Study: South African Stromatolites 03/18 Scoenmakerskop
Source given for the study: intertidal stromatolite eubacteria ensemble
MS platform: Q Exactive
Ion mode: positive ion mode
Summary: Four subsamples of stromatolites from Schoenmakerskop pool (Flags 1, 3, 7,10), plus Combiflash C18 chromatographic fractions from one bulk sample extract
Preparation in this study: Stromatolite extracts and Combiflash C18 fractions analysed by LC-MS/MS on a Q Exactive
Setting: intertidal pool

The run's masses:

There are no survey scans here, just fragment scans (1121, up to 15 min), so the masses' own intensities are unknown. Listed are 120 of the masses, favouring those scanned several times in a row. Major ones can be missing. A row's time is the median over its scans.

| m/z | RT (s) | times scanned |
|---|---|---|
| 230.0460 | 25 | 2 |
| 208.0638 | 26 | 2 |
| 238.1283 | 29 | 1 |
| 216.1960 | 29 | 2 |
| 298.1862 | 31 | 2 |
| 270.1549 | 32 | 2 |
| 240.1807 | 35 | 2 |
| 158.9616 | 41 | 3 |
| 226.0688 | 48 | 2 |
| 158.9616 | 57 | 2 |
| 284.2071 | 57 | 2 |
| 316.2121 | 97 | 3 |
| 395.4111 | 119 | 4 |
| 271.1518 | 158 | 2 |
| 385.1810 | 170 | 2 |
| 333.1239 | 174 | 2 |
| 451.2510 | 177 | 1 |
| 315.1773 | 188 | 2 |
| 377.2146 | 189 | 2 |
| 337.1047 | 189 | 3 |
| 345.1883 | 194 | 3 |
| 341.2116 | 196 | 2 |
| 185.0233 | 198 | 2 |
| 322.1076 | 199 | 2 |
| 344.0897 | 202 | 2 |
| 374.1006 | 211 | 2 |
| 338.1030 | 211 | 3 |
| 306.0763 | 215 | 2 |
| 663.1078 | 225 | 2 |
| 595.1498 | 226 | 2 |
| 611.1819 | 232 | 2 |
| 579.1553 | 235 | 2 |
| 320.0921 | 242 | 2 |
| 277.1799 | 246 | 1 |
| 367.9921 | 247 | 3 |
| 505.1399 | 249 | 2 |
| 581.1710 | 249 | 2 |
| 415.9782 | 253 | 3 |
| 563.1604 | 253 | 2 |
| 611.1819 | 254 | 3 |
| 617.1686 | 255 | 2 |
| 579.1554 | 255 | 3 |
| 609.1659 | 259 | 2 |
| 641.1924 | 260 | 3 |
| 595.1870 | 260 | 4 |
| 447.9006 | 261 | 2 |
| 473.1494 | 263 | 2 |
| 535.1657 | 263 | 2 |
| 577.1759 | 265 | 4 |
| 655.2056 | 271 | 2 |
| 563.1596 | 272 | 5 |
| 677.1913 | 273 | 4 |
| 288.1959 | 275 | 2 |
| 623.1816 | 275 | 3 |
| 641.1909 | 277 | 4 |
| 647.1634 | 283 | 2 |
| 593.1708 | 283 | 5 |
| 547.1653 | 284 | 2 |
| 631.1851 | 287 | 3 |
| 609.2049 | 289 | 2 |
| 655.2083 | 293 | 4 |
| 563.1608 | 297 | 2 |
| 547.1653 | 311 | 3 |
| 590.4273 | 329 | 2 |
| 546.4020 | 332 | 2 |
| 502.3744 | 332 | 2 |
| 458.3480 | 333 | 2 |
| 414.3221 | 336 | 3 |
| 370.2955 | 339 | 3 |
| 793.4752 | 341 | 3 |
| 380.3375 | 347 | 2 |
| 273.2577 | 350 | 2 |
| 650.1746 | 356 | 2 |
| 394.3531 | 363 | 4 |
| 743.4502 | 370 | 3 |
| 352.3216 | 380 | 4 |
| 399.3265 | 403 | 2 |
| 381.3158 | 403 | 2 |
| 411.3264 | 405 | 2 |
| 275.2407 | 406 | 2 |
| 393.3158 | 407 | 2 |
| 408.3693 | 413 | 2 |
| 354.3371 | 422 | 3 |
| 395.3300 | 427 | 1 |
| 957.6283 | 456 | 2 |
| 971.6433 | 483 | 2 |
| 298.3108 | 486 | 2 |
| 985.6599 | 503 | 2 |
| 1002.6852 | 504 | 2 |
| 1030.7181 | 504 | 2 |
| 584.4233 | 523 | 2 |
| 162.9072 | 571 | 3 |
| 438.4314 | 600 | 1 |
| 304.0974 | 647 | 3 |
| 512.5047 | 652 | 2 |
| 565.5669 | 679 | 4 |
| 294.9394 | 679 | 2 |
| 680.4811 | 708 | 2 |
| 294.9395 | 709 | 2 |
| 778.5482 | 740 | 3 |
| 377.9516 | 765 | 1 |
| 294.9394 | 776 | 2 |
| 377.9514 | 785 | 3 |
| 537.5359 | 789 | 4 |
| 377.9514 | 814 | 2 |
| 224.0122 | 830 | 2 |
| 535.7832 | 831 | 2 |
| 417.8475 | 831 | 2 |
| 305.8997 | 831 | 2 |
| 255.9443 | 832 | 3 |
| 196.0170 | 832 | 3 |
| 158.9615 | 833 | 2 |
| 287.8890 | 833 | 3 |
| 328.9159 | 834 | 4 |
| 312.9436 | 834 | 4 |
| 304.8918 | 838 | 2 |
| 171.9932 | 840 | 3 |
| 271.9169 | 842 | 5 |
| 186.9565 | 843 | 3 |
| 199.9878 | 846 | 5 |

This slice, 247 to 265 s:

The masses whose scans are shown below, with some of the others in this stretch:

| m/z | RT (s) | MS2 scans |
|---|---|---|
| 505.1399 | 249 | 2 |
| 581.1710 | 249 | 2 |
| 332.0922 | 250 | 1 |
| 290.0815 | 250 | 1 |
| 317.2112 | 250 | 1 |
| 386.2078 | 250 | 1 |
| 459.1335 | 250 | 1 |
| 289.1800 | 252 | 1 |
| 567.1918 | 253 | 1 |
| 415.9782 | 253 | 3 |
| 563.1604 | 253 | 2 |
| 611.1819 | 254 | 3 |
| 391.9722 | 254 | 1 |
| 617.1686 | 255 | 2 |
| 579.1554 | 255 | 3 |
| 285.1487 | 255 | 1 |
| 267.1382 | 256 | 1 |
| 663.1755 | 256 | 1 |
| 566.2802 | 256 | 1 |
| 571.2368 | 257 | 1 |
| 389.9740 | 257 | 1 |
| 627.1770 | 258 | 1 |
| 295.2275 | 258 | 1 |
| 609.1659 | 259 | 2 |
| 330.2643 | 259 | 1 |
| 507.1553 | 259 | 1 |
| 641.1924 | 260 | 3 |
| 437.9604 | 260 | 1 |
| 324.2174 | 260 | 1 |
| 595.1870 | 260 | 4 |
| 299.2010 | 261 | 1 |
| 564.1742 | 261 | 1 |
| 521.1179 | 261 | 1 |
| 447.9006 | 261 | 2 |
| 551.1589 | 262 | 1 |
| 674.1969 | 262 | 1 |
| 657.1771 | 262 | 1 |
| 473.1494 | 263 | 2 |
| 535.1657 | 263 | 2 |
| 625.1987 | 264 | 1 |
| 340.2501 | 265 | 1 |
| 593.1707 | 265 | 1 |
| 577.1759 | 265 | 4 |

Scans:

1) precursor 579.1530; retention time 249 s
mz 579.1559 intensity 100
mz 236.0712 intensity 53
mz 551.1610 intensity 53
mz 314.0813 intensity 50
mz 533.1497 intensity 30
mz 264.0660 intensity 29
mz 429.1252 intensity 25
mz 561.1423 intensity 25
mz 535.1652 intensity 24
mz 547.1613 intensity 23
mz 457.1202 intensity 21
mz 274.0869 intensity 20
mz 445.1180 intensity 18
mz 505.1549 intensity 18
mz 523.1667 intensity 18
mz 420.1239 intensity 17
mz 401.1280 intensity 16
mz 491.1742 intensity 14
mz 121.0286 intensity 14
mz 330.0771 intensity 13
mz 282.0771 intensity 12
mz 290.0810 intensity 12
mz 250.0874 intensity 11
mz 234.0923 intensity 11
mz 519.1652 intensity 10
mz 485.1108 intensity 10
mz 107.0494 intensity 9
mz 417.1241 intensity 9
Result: C36H23N2O6+; most likely C36H22N2O6 as [M+H]+. No structure assigned. Confidence 0.90.
Peaks: 107.0494: C7H7O+ | 121.0286: C7H5O2+ | 234.0923: C16H12NO+ | 236.0712: C15H10NO2+ | 250.0874: C16H12NO2+ | 264.0660: C16H10NO3+ | 274.0869: C18H12NO2+ | 282.0771: C16H12NO4+ | 290.0810: C18H12NO3+ | 314.0813: C20H12NO3+ | 330.0771: C20H12NO4+ | 401.1280: C27H17N2O2+ | 417.1241: C27H17N2O3+ | 420.1239: C27H18NO4+ | 429.1252: C28H17N2O3+ | 445.1180: C28H17N2O4+ | 457.1202: C29H17N2O4+ | 491.1742: C34H23N2O2+ (C2O4 lost) | 505.1549: C34H21N2O3+ (C2H2O3 lost) | 523.1667: C34H23N2O4+ (C2O2 lost) | 533.1497: C35H21N2O4+ (CH2O2 lost) | 535.1652: C35H23N2O4+ (CO2 lost) | 551.1610: C35H23N2O5+ (CO lost) | 579.1559: C36H23N2O6+ precursor

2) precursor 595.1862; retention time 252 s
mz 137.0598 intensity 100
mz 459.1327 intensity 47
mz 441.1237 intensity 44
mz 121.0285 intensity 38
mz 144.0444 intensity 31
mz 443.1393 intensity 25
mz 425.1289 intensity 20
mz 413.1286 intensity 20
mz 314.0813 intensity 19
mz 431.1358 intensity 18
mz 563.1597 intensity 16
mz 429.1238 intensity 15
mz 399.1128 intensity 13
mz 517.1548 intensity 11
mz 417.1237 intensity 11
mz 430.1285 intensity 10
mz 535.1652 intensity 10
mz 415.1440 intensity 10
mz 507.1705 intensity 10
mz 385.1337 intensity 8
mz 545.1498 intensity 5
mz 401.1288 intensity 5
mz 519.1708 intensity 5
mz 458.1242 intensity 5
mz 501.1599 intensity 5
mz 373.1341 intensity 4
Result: C37H27N2O6+; most likely C37H26N2O6 as [M+H]+. No structure assigned. Confidence 0.93. Likely class: Indoles and derivatives.
Peaks: 121.0285: C7H5O2+ | 137.0598: C8H9O2+ | 144.0444: C9H6NO+ | 314.0813: C20H12NO3+ | 373.1341: C26H17N2O+ | 385.1337: C27H17N2O+ | 399.1128: C27H15N2O2+ | 401.1288: C27H17N2O2+ | 413.1286: C28H17N2O2+ | 415.1440: C28H19N2O2+ | 417.1237: C27H17N2O3+ | 425.1289: C29H17N2O2+ | 429.1238: C28H17N2O3+ | 430.1285: C25H20NO6+ | 431.1358: C25H21NO6+• | 441.1237: C29H17N2O3+ | 443.1393: C29H19N2O3+ | 459.1327: C29H19N2O4+ | 501.1599: C35H21N2O2+ (C2H6O4 lost) | 507.1705: C34H23N2O3+ (C3H4O3 lost) | 517.1548: C35H21N2O3+ (C2H6O3 lost) | 519.1708: C35H23N2O3+ (C2H4O3 lost) | 535.1652: C35H23N2O4+ (C2H4O2 lost) | 545.1498: C36H21N2O4+ | 563.1597: C36H23N2O5+ (CH4O lost)

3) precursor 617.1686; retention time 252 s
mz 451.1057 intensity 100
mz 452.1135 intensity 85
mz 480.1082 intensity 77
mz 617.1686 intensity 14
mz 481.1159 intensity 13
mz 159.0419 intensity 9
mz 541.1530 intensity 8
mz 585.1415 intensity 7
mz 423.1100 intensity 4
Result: C37H26N2NaO6+; most likely C37H26N2O6 as [M+Na]+. No structure assigned. Confidence 0.76.
Peaks: 159.0419: C8H8NaO2+ | 423.1100: C27H16N2NaO2+ | 451.1057: C28H16N2NaO3+ | 452.1135: C27H18NO6+ | 480.1082: C29H17N2NaO4+• | 481.1159: C29H18N2NaO4+ | 541.1530: C35H22N2NaO3+ (C2H4O3 lost) | 585.1415: C36H22N2NaO5+ (CH4O lost) | 617.1686: C37H26N2NaO6+ precursor
Chance of each structure for C37H26N2O6 [M+Na]+: COC(c1ccc(O)cc1)C1(O)C(=O)C(=C2C(=O)C(=Cc3ccc(O)cc3)c3[nH]c4ccccc4c32)c2c1[nH]c1ccccc21 (in silico) 14% | COC1(C(O)c2ccc(O)cc2)C(=O)C(=C2C(=O)C(=Cc3ccc(O)cc3)c3[nH]c4ccccc4c32)c2c1[nH]c1ccccc21 (in silico) 3% | none of these 83%

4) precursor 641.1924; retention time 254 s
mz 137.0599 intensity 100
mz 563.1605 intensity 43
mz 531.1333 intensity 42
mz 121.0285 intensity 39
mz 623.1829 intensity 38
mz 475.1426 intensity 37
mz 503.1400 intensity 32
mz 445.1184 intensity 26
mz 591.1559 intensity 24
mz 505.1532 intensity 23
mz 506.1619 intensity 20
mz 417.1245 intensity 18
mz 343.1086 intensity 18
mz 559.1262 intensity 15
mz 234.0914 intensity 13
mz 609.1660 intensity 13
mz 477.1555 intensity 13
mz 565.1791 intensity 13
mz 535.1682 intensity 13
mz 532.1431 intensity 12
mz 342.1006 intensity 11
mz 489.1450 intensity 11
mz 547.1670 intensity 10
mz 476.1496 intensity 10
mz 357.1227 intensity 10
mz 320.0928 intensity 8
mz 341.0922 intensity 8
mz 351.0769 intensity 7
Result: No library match. Tentative formulas, best first: C38H29N2O8+ 0.75; C30H33N4O10S+ 0.21. The first would be C38H28N2O8 as [M+H]+. If C38H29N2O8+: fragments: 623.1829 C38H27N2O7+, 609.1660 C37H25N2O7+, 591.1559 C37H23N2O6+, 563.1605 C36H23N2O5+, 547.1670 C36H23N2O4+, 531.1333 C35H19N2O4+, 506.1619 C31H24NO6+, 503.1400 C34H19N2O3+, 489.1450 C30H21N2O5+, 476.1496 C30H22NO5+, 445.1184 C28H17N2O4+, 417.1245 C27H17N2O3+, 357.1227 C22H17N2O3+, 343.1086 C21H15N2O3+, 341.0922 C21H13N2O3+, 320.0928 C19H14NO4+, 234.0914 C16H12NO+, 137.0599 C8H9O2+, 121.0285 C7H5O2+. Neutral losses: H2O to 623.1829, CH4O to 609.1660.

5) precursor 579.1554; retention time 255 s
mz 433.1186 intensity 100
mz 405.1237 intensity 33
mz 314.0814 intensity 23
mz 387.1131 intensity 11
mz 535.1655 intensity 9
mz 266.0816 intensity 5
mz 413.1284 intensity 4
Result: Tentative composition C36H23N2O6+. Confidence 0.73.
Peaks: 266.0816: C16H12NO3+ | 314.0814: C20H12NO3+ | 387.1131: C26H15N2O2+ | 405.1237: C26H17N2O3+ | 413.1284: C28H17N2O2+ | 433.1186: C27H17N2O4+ | 535.1655: C35H23N2O4+ (CO2 lost)

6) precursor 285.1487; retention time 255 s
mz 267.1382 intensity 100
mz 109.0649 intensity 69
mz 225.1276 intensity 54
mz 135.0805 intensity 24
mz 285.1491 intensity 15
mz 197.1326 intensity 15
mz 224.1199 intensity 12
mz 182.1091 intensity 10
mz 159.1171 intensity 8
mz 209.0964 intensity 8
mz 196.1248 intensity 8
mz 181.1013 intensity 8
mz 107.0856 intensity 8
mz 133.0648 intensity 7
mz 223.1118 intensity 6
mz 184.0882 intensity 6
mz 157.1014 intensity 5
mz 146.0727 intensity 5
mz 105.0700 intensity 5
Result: The ion is C18H21O3+. Confidence 0.98.
Peaks: 105.0700: C8H9+ | 107.0856: C8H11+ | 109.0649: C7H9O+ | 133.0648: C9H9O+ | 135.0805: C9H11O+ | 157.1014: C12H13+ | 159.1171: C12H15+ | 181.1013: C14H13+ | 182.1091: C14H14+• | 197.1326: C15H17+ (C3H4O3 lost) | 209.0964: C15H13O+ (C3H8O2 lost) | 223.1118: C16H15O+ (C2H6O2 lost) | 224.1199: C16H16O+• | 225.1276: C16H17O+ (C2H4O2 lost) | 267.1382: C18H19O2+ (H2O lost) | 285.1491: C18H21O3+ precursor

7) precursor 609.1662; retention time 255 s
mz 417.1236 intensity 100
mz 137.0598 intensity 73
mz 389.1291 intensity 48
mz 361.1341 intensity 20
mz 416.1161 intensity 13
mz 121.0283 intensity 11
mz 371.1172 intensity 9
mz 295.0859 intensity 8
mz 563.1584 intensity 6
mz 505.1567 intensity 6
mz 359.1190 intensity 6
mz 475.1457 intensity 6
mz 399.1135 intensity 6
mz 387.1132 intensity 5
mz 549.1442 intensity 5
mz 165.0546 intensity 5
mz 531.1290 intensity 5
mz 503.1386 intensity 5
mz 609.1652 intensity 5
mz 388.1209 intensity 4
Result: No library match. Tentative formulas, best first: C37H25N2O7+ 0.50; C29H29N4O9S+ 0.16. The first would be C37H24N2O7 as [M+H]+. If C37H25N2O7+: assigned ions: 549.1442 C35H21N2O5+, 505.1567 C34H21N2O3+, 503.1386 C34H19N2O3+, 475.1457 C33H19N2O2+, 417.1236 C27H17N2O3+, 399.1135 C27H15N2O2+, 389.1291 C26H17N2O2+, 387.1132 C26H15N2O2+, 371.1172 C26H15N2O+, 361.1341 C25H17N2O+, 359.1190 C25H15N2O+, 295.0859 C20H11N2O+, 165.0546 C9H9O3+, 137.0598 C8H9O2+, 121.0283 C7H5O2+.

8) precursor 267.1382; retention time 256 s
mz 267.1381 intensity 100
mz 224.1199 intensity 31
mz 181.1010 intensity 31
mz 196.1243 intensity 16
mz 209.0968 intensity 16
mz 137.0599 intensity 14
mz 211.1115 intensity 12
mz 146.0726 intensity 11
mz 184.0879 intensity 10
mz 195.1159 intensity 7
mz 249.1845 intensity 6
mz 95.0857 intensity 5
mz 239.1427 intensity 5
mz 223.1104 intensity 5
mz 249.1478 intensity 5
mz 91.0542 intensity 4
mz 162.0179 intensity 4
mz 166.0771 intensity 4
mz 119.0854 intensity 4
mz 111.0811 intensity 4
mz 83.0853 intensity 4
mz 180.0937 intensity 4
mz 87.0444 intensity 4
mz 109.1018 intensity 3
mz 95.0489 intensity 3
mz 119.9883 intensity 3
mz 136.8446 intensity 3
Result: The ion is C18H19O2+. Confidence 0.99.
Peaks: 83.0853: C6H11+ | 87.0444: C4H7O2+ | 91.0542: C7H7+ | 95.0489: C6H7O+ | 95.0857: C7H11+ | 109.1018: C8H13+ | 111.0811: C7H11O+ | 119.0854: C9H11+ | 137.0599: C8H9O2+ | 146.0726: C10H10O+• | 166.0771: C13H10+• | 180.0937: C14H12+• | 181.1010: C14H13+ (C4H6O2 lost) | 184.0879: C13H12O+• | 196.1243: C15H16+• | 209.0968: C15H13O+ (C3H6O lost) | 211.1115: C15H15O+ (C3H4O lost) | 224.1199: C16H16O+• | 239.1427: C17H19O+ (CO lost) | 267.1381: C18H19O2+ precursor

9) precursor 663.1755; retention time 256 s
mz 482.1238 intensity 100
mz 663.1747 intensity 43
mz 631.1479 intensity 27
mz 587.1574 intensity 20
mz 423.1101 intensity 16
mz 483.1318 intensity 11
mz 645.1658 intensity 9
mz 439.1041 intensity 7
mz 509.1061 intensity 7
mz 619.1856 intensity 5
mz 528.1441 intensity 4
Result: Tentative composition C38H28N2NaO8+. This ion alone may not settle the call. Confidence 0.79.
Peaks: 423.1101: C27H16N2NaO2+ | 439.1041: C27H16N2NaO3+ | 482.1238: C28H20NO7+ | 483.1318: C29H20N2NaO4+ | 587.1574: C36H24N2NaO5+ (C2H4O3 lost) | 619.1856: C37H28N2NaO6+ (CO2 lost) | 631.1479: C37H24N2NaO7+ (CH4O lost) | 645.1658: C38H26N2NaO7+ (H2O lost) | 663.1747: C38H28N2NaO8+ precursor

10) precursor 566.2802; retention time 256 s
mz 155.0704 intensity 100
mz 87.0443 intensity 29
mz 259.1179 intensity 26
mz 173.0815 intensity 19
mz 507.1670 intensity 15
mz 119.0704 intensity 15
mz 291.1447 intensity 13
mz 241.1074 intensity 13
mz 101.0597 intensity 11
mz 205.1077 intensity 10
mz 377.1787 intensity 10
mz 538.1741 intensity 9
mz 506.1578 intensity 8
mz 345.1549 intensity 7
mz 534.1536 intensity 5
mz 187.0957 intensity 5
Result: C25H44NO13+; most likely C25H40O13 as [M+NH4]+. No structure assigned. Confidence 0.98. Likely class: Carboxylic acids and derivatives.
Peaks: 87.0443: C4H7O2+ | 101.0597: C5H9O2+ | 119.0704: C5H11O3+ | 155.0704: C8H11O3+ | 173.0815: C8H13O4+ | 205.1077: C9H17O5+ | 241.1074: C12H17O5+ | 259.1179: C12H19O6+ | 291.1447: C13H23O7+ | 345.1549: C16H25O8+
Chance of each structure for C25H40O13 [M+NH4]+: COC(=O)CC(C)OC(=O)CC(C)OC(=O)CC(C)OC(=O)CC(C)OC(=O)CC(C)OC(=O)CC(C)O (in silico) 16% | none of these 84%

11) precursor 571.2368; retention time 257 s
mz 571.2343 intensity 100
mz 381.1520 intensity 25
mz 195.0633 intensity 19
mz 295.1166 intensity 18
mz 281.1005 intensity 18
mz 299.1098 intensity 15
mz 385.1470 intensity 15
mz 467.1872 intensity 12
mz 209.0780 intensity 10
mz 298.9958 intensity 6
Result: Appears at about the same time as scan 10, and together they fit one molecule, C25H40O13, as [M+NH4]+ there and [M+Na]+ here. So this ion is probably C25H40NaO13+.
Peaks: 195.0633: C8H12NaO4+ | 209.0780: C9H14NaO4+ | 281.1005: C12H18NaO6+ | 295.1166: C13H20NaO6+ | 299.1098: C12H20NaO7+ | 381.1520: C17H26NaO8+ | 385.1470: C16H26NaO9+ | 571.2343: C25H40NaO13+ precursor
Chance of each structure for C25H40O13 [M+Na]+: COC(=O)CC(C)OC(=O)CC(C)OC(=O)CC(C)OC(=O)CC(C)OC(=O)CC(C)OC(=O)CC(C)O (in silico) 18% | CCC(O)C(=O)OC(CC)C(=O)OC(CC)C(=O)OC(CC)C(=O)OC(CC)C(=O)OC(CC)C(=O)OC 4% | none of these 78%

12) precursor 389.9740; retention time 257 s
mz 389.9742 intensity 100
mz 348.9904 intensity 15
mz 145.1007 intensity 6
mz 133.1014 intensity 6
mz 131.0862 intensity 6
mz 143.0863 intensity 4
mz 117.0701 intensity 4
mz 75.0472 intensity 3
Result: The ion is C18H10BrNNaO3+. This ion alone may not settle the call.

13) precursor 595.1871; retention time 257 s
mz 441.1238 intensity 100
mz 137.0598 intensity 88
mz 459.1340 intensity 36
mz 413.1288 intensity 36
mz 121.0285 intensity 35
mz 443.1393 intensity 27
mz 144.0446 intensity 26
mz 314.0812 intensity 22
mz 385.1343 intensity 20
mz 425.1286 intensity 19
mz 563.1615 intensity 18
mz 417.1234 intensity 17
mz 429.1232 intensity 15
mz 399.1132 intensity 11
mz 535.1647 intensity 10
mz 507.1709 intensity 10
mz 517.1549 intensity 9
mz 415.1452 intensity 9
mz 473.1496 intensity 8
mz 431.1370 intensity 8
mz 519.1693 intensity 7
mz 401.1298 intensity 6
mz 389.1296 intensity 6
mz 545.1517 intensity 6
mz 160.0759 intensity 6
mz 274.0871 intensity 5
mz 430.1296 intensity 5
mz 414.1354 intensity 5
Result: C37H27N2O6+; most likely C37H26N2O6 as [M+H]+. No structure assigned. Confidence 0.93. Likely class: Indoles and derivatives.
Peaks: 121.0285: C7H5O2+ | 137.0598: C8H9O2+ | 144.0446: C9H6NO+ | 160.0759: C10H10NO+ | 274.0871: C18H12NO2+ | 314.0812: C20H12NO3+ | 385.1343: C27H17N2O+ | 389.1296: C26H17N2O2+ | 399.1132: C27H15N2O2+ | 401.1298: C27H17N2O2+ | 413.1288: C28H17N2O2+ | 414.1354: C25H20NO5+ | 415.1452: C28H19N2O2+ | 417.1234: C27H17N2O3+ | 425.1286: C29H17N2O2+ | 429.1232: C28H17N2O3+ | 430.1296: C25H20NO6+ | 441.1238: C29H17N2O3+ | 443.1393: C29H19N2O3+ | 459.1340: C29H19N2O4+ | 473.1496: C30H21N2O4+ | 507.1709: C34H23N2O3+ (C3H4O3 lost) | 517.1549: C35H21N2O3+ (C2H6O3 lost) | 519.1693: C35H23N2O3+ (C2H4O3 lost) | 535.1647: C35H23N2O4+ (C2H4O2 lost) | 545.1517: C36H21N2O4+ | 563.1615: C36H23N2O5+ (CH4O lost)

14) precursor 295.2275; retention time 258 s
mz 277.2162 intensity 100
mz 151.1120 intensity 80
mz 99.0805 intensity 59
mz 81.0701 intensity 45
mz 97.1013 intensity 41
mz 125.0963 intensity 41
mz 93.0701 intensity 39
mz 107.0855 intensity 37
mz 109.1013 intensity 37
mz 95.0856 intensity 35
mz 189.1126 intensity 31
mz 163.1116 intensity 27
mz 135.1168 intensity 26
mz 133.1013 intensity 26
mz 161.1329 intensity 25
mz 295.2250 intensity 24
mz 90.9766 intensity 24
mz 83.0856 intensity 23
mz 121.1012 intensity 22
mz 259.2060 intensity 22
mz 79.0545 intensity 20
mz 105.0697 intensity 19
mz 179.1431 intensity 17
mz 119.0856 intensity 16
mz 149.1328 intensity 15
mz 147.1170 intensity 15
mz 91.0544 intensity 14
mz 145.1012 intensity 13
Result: The ion is C18H31O3+. Confidence 1.00.
Peaks: 79.0545: C6H7+ | 81.0701: C6H9+ | 83.0856: C6H11+ | 91.0544: C7H7+ | 93.0701: C7H9+ | 95.0856: C7H11+ | 97.1013: C7H13+ | 99.0805: C6H11O+ | 105.0697: C8H9+ | 107.0855: C8H11+ | 109.1013: C8H13+ | 119.0856: C9H11+ | 121.1012: C9H13+ | 125.0963: C8H13O+ | 133.1013: C10H13+ | 135.1168: C10H15+ | 145.1012: C11H13+ | 147.1170: C11H15+ | 149.1328: C11H17+ | 151.1120: C10H15O+ | 161.1329: C12H17+ | 163.1116: C11H15O+ | 179.1431: C12H19O+ | 259.2060: C18H27O+ (2 H2O lost) | 277.2162: C18H29O2+ (H2O lost) | 295.2250: C18H31O3+ precursor

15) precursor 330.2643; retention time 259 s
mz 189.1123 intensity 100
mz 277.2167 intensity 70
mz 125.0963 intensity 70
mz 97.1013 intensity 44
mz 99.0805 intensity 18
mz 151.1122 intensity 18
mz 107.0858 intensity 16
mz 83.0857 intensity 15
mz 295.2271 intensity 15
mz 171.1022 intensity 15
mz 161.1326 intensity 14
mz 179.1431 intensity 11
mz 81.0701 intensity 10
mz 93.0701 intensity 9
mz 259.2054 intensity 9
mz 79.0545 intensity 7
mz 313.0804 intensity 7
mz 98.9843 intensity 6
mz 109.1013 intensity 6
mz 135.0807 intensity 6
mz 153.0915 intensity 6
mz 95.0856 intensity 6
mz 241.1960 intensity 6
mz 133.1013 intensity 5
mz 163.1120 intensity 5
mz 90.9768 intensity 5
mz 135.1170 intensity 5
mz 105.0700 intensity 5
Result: The ion is C18H36NO4+. Confidence 1.00. Likely class: Fatty Acyls.
Peaks: 79.0545: C6H7+ | 81.0701: C6H9+ | 83.0857: C6H11+ | 93.0701: C7H9+ | 95.0856: C7H11+ | 97.1013: C7H13+ | 99.0805: C6H11O+ | 105.0700: C8H9+ | 107.0858: C8H11+ | 109.1013: C8H13+ | 125.0963: C8H13O+ | 133.1013: C10H13+ | 135.0807: C9H11O+ | 135.1170: C10H15+ | 151.1122: C10H15O+ | 153.0915: C9H13O2+ | 161.1326: C12H17+ | 163.1120: C11H15O+ | 171.1022: C9H15O3+ | 179.1431: C12H19O+ | 189.1123: C9H17O4+ | 241.1960: C18H25+ | 259.2054: C18H27O+ | 277.2167: C18H29O2+ (2 H2O + NH3 lost) | 295.2271: C18H31O3+ (H2O + NH3 lost)

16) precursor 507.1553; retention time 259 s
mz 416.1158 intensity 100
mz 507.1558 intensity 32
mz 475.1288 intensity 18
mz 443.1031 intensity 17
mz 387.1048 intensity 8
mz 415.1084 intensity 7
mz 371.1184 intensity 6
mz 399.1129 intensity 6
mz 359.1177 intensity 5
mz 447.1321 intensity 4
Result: Tentative composition C30H23N2O6+. Confidence 0.81.
Peaks: 359.1177: C25H15N2O+ | 371.1184: C26H15N2O+ | 399.1129: C27H15N2O2+ | 415.1084: C27H15N2O3+ (C3H8O3 lost) | 416.1158: C27H16N2O3+• | 443.1031: C28H15N2O4+ | 475.1288: C29H19N2O5+ (CH4O lost) | 507.1558: C30H23N2O6+ precursor
Chance of each structure for C30H22N2O6 [M+H]+: COC(=O)c1ccccc1N1C(=O)c2ccccc2N(c2ccccc2C(=O)OC)C(=O)c2ccccc21 10% | COC(=O)c1ccc(Nc2cccc3c2C(=O)c2cccc(Nc4ccc(C(=O)OC)cc4)c2C3=O)cc1 6% | COC(=O)c1ccccc1Nc1cccc2c1C(=O)c1cccc(Nc3ccccc3C(=O)OC)c1C2=O 5% | COC(=O)c1ccccc1Nc1ccc(Nc2ccccc2C(=O)OC)c2c1C(=O)c1ccccc1C2=O 4% | COC(=O)c1ccc(Nc2cccc3c2C(=O)c2c(Nc4ccc(C(=O)OC)cc4)cccc2C3=O)cc1 4% | none of these 71%

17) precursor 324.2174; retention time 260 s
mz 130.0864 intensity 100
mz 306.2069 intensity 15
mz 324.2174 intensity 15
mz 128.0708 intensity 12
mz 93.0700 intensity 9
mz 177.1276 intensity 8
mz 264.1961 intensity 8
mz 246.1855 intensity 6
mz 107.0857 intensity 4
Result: The ion is C18H30NO4+. Confidence 0.99.
Peaks: 93.0700: C7H9+ | 107.0857: C8H11+ | 128.0708: C6H10NO2+ | 130.0864: C6H12NO2+ | 177.1276: C12H17O+ | 246.1855: C16H24NO+ (C2H6O3 lost) | 264.1961: C16H26NO2+ (C2H4O2 lost) | 306.2069: C18H28NO3+ (H2O lost) | 324.2174: C18H30NO4+ precursor

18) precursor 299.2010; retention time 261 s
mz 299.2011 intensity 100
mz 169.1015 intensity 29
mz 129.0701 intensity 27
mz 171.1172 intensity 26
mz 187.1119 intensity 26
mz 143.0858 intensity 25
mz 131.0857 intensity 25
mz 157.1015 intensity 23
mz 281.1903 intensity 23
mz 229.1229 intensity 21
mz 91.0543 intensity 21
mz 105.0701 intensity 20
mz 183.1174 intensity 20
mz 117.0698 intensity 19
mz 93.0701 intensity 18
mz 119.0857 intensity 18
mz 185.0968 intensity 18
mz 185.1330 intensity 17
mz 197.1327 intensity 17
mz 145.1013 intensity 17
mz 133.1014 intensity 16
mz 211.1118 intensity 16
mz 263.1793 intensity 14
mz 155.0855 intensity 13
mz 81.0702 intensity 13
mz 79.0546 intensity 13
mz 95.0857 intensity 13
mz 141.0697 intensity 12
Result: The ion is C20H27O2+. Confidence 1.00.
Peaks: 79.0546: C6H7+ | 81.0702: C6H9+ | 91.0543: C7H7+ | 93.0701: C7H9+ | 95.0857: C7H11+ | 105.0701: C8H9+ | 117.0698: C9H9+ | 119.0857: C9H11+ | 129.0701: C10H9+ | 131.0857: C10H11+ | 133.1014: C10H13+ | 141.0697: C11H9+ | 143.0858: C11H11+ | 145.1013: C11H13+ | 155.0855: C12H11+ | 157.1015: C12H13+ | 169.1015: C13H13+ | 171.1172: C13H15+ | 183.1174: C14H15+ | 185.0968: C13H13O+ | 185.1330: C14H17+ | 187.1119: C13H15O+ | 197.1327: C15H17+ | 211.1118: C15H15O+ (C5H12O lost) | 229.1229: C15H17O2+ (C5H10 lost) | 263.1793: C20H23+ (2 H2O lost) | 281.1903: C20H25O+ (H2O lost) | 299.2011: C20H27O2+ precursor

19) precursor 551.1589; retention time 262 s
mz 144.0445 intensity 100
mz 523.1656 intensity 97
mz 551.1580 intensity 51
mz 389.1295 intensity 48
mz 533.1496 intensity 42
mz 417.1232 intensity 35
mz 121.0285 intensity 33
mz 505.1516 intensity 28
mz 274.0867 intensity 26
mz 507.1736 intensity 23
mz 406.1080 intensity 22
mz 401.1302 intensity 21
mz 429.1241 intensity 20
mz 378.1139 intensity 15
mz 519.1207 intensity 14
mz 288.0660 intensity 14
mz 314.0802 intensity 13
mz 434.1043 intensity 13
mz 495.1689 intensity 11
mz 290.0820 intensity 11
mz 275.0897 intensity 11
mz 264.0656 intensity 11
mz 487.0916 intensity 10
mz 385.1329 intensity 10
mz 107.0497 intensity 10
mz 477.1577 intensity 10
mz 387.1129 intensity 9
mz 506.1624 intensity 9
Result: Tentative composition C27H27N4O7S+. Confidence 0.66.
Peaks: 107.0497: C7H7O+ | 121.0285: C7H5O2+ | 144.0445: C9H6NO+ | 314.0802: C12H16N3O5S+ | 378.1139: C25H16NO3+ | 401.1302: C21H23NO5S+• | 417.1232: C19H21N4O5S+ | 429.1241: C20H21N4O5S+ | 434.1043: C22H18N4O4S+• | 495.1689: C25H27N4O5S+ (C2O2 lost) | 523.1656: C26H27N4O6S+ (CO lost) | 533.1496: C27H25N4O6S+ (H2O lost) | 551.1580: C27H27N4O7S+ precursor

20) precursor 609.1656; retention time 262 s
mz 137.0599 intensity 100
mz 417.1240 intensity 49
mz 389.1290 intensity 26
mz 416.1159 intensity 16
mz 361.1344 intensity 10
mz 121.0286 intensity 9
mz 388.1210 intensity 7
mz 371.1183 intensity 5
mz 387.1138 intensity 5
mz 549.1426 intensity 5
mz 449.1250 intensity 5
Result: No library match. Tentative formulas, best first: C29H29N4O9S+ 0.11.

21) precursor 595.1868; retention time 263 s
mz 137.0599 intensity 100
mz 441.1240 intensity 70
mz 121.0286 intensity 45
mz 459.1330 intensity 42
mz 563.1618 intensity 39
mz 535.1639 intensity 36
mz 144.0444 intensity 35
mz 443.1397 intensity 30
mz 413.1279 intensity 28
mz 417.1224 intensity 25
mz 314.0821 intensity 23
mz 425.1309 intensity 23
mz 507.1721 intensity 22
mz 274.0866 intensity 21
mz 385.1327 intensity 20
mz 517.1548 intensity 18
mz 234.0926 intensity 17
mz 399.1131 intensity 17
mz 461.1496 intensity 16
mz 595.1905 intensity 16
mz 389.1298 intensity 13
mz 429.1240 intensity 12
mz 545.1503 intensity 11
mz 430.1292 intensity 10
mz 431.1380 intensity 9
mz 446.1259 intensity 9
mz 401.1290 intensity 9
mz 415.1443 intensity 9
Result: C37H27N2O6+; most likely C37H26N2O6 as [M+H]+. No structure assigned. Confidence 0.92. Likely class: Indoles and derivatives.
Peaks: 121.0286: C7H5O2+ | 137.0599: C8H9O2+ | 144.0444: C9H6NO+ | 274.0866: C18H12NO2+ | 314.0821: C20H12NO3+ | 385.1327: C27H17N2O+ | 389.1298: C26H17N2O2+ | 399.1131: C27H15N2O2+ | 401.1290: C27H17N2O2+ | 413.1279: C28H17N2O2+ | 415.1443: C28H19N2O2+ | 417.1224: C27H17N2O3+ | 429.1240: C28H17N2O3+ | 430.1292: C25H20NO6+ | 431.1380: C28H19N2O3+ | 441.1240: C29H17N2O3+ | 443.1397: C29H19N2O3+ | 459.1330: C29H19N2O4+ | 461.1496: C29H21N2O4+ | 507.1721: C34H23N2O3+ (C3H4O3 lost) | 517.1548: C35H21N2O3+ (C2H6O3 lost) | 535.1639: C35H23N2O4+ (C2H4O2 lost) | 545.1503: C36H21N2O4+ | 563.1618: C36H23N2O5+ (CH4O lost) | 595.1905: C37H27N2O6+ precursor

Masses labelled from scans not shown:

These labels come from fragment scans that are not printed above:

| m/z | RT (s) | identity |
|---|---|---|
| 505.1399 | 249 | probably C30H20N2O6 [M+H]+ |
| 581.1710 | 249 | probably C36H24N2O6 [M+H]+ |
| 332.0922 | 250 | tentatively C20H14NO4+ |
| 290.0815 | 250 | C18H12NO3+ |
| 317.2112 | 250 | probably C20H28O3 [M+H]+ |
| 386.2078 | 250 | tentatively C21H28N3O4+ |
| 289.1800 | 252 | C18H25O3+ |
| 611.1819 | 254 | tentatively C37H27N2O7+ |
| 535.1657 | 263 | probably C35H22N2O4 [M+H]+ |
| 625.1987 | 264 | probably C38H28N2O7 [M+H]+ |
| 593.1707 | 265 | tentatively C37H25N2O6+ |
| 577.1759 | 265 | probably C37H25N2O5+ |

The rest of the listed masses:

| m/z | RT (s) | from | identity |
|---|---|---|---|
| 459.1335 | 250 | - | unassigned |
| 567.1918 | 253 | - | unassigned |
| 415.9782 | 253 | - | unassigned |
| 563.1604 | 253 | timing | probably [M+H-H2O]+ of the molecule that gives 581.1710 (C36H24N2O6) |
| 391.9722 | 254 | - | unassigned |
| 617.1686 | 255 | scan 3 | probably C37H26N2O6 [M+Na]+ |
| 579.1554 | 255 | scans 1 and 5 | probably C36H22N2O6 [M+H]+ |
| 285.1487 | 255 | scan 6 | C18H21O3+ |
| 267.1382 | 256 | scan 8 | C18H19O2+ |
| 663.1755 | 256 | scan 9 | tentatively C38H28N2NaO8+ |
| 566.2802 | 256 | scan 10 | probably C25H40O13 [M+NH4]+ |
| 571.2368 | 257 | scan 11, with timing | probably [M+Na]+ of the molecule that gives 566.2802 (C25H40O13) |
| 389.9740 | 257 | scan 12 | probably C18H10BrNNaO3+ |
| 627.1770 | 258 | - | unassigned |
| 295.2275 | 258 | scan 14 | C18H31O3+ |
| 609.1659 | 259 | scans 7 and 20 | unassigned |
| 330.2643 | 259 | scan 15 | C18H36NO4+ |
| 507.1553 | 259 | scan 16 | tentatively C30H23N2O6+ |
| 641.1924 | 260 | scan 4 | unassigned |
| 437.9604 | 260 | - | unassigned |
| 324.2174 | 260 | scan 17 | C18H30NO4+ |
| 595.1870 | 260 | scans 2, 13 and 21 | probably C37H26N2O6 [M+H]+ |
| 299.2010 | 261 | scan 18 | C20H27O2+ |
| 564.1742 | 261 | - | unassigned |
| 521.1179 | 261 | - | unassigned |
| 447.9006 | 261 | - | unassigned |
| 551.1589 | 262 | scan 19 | tentatively C27H27N4O7S+ |
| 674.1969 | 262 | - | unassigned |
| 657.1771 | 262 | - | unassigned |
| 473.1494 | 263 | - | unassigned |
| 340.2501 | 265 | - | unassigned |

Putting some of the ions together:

- At 249 s, 2 masses probably come from one molecule, C36H24N2O6: 581.1710 [M+H]+ and 563.1604 [M+H-H2O]+.
- At 256 s, 2 masses probably come from one molecule, C25H40O13: 566.2802 [M+NH4]+ and 571.2368 [M+Na]+.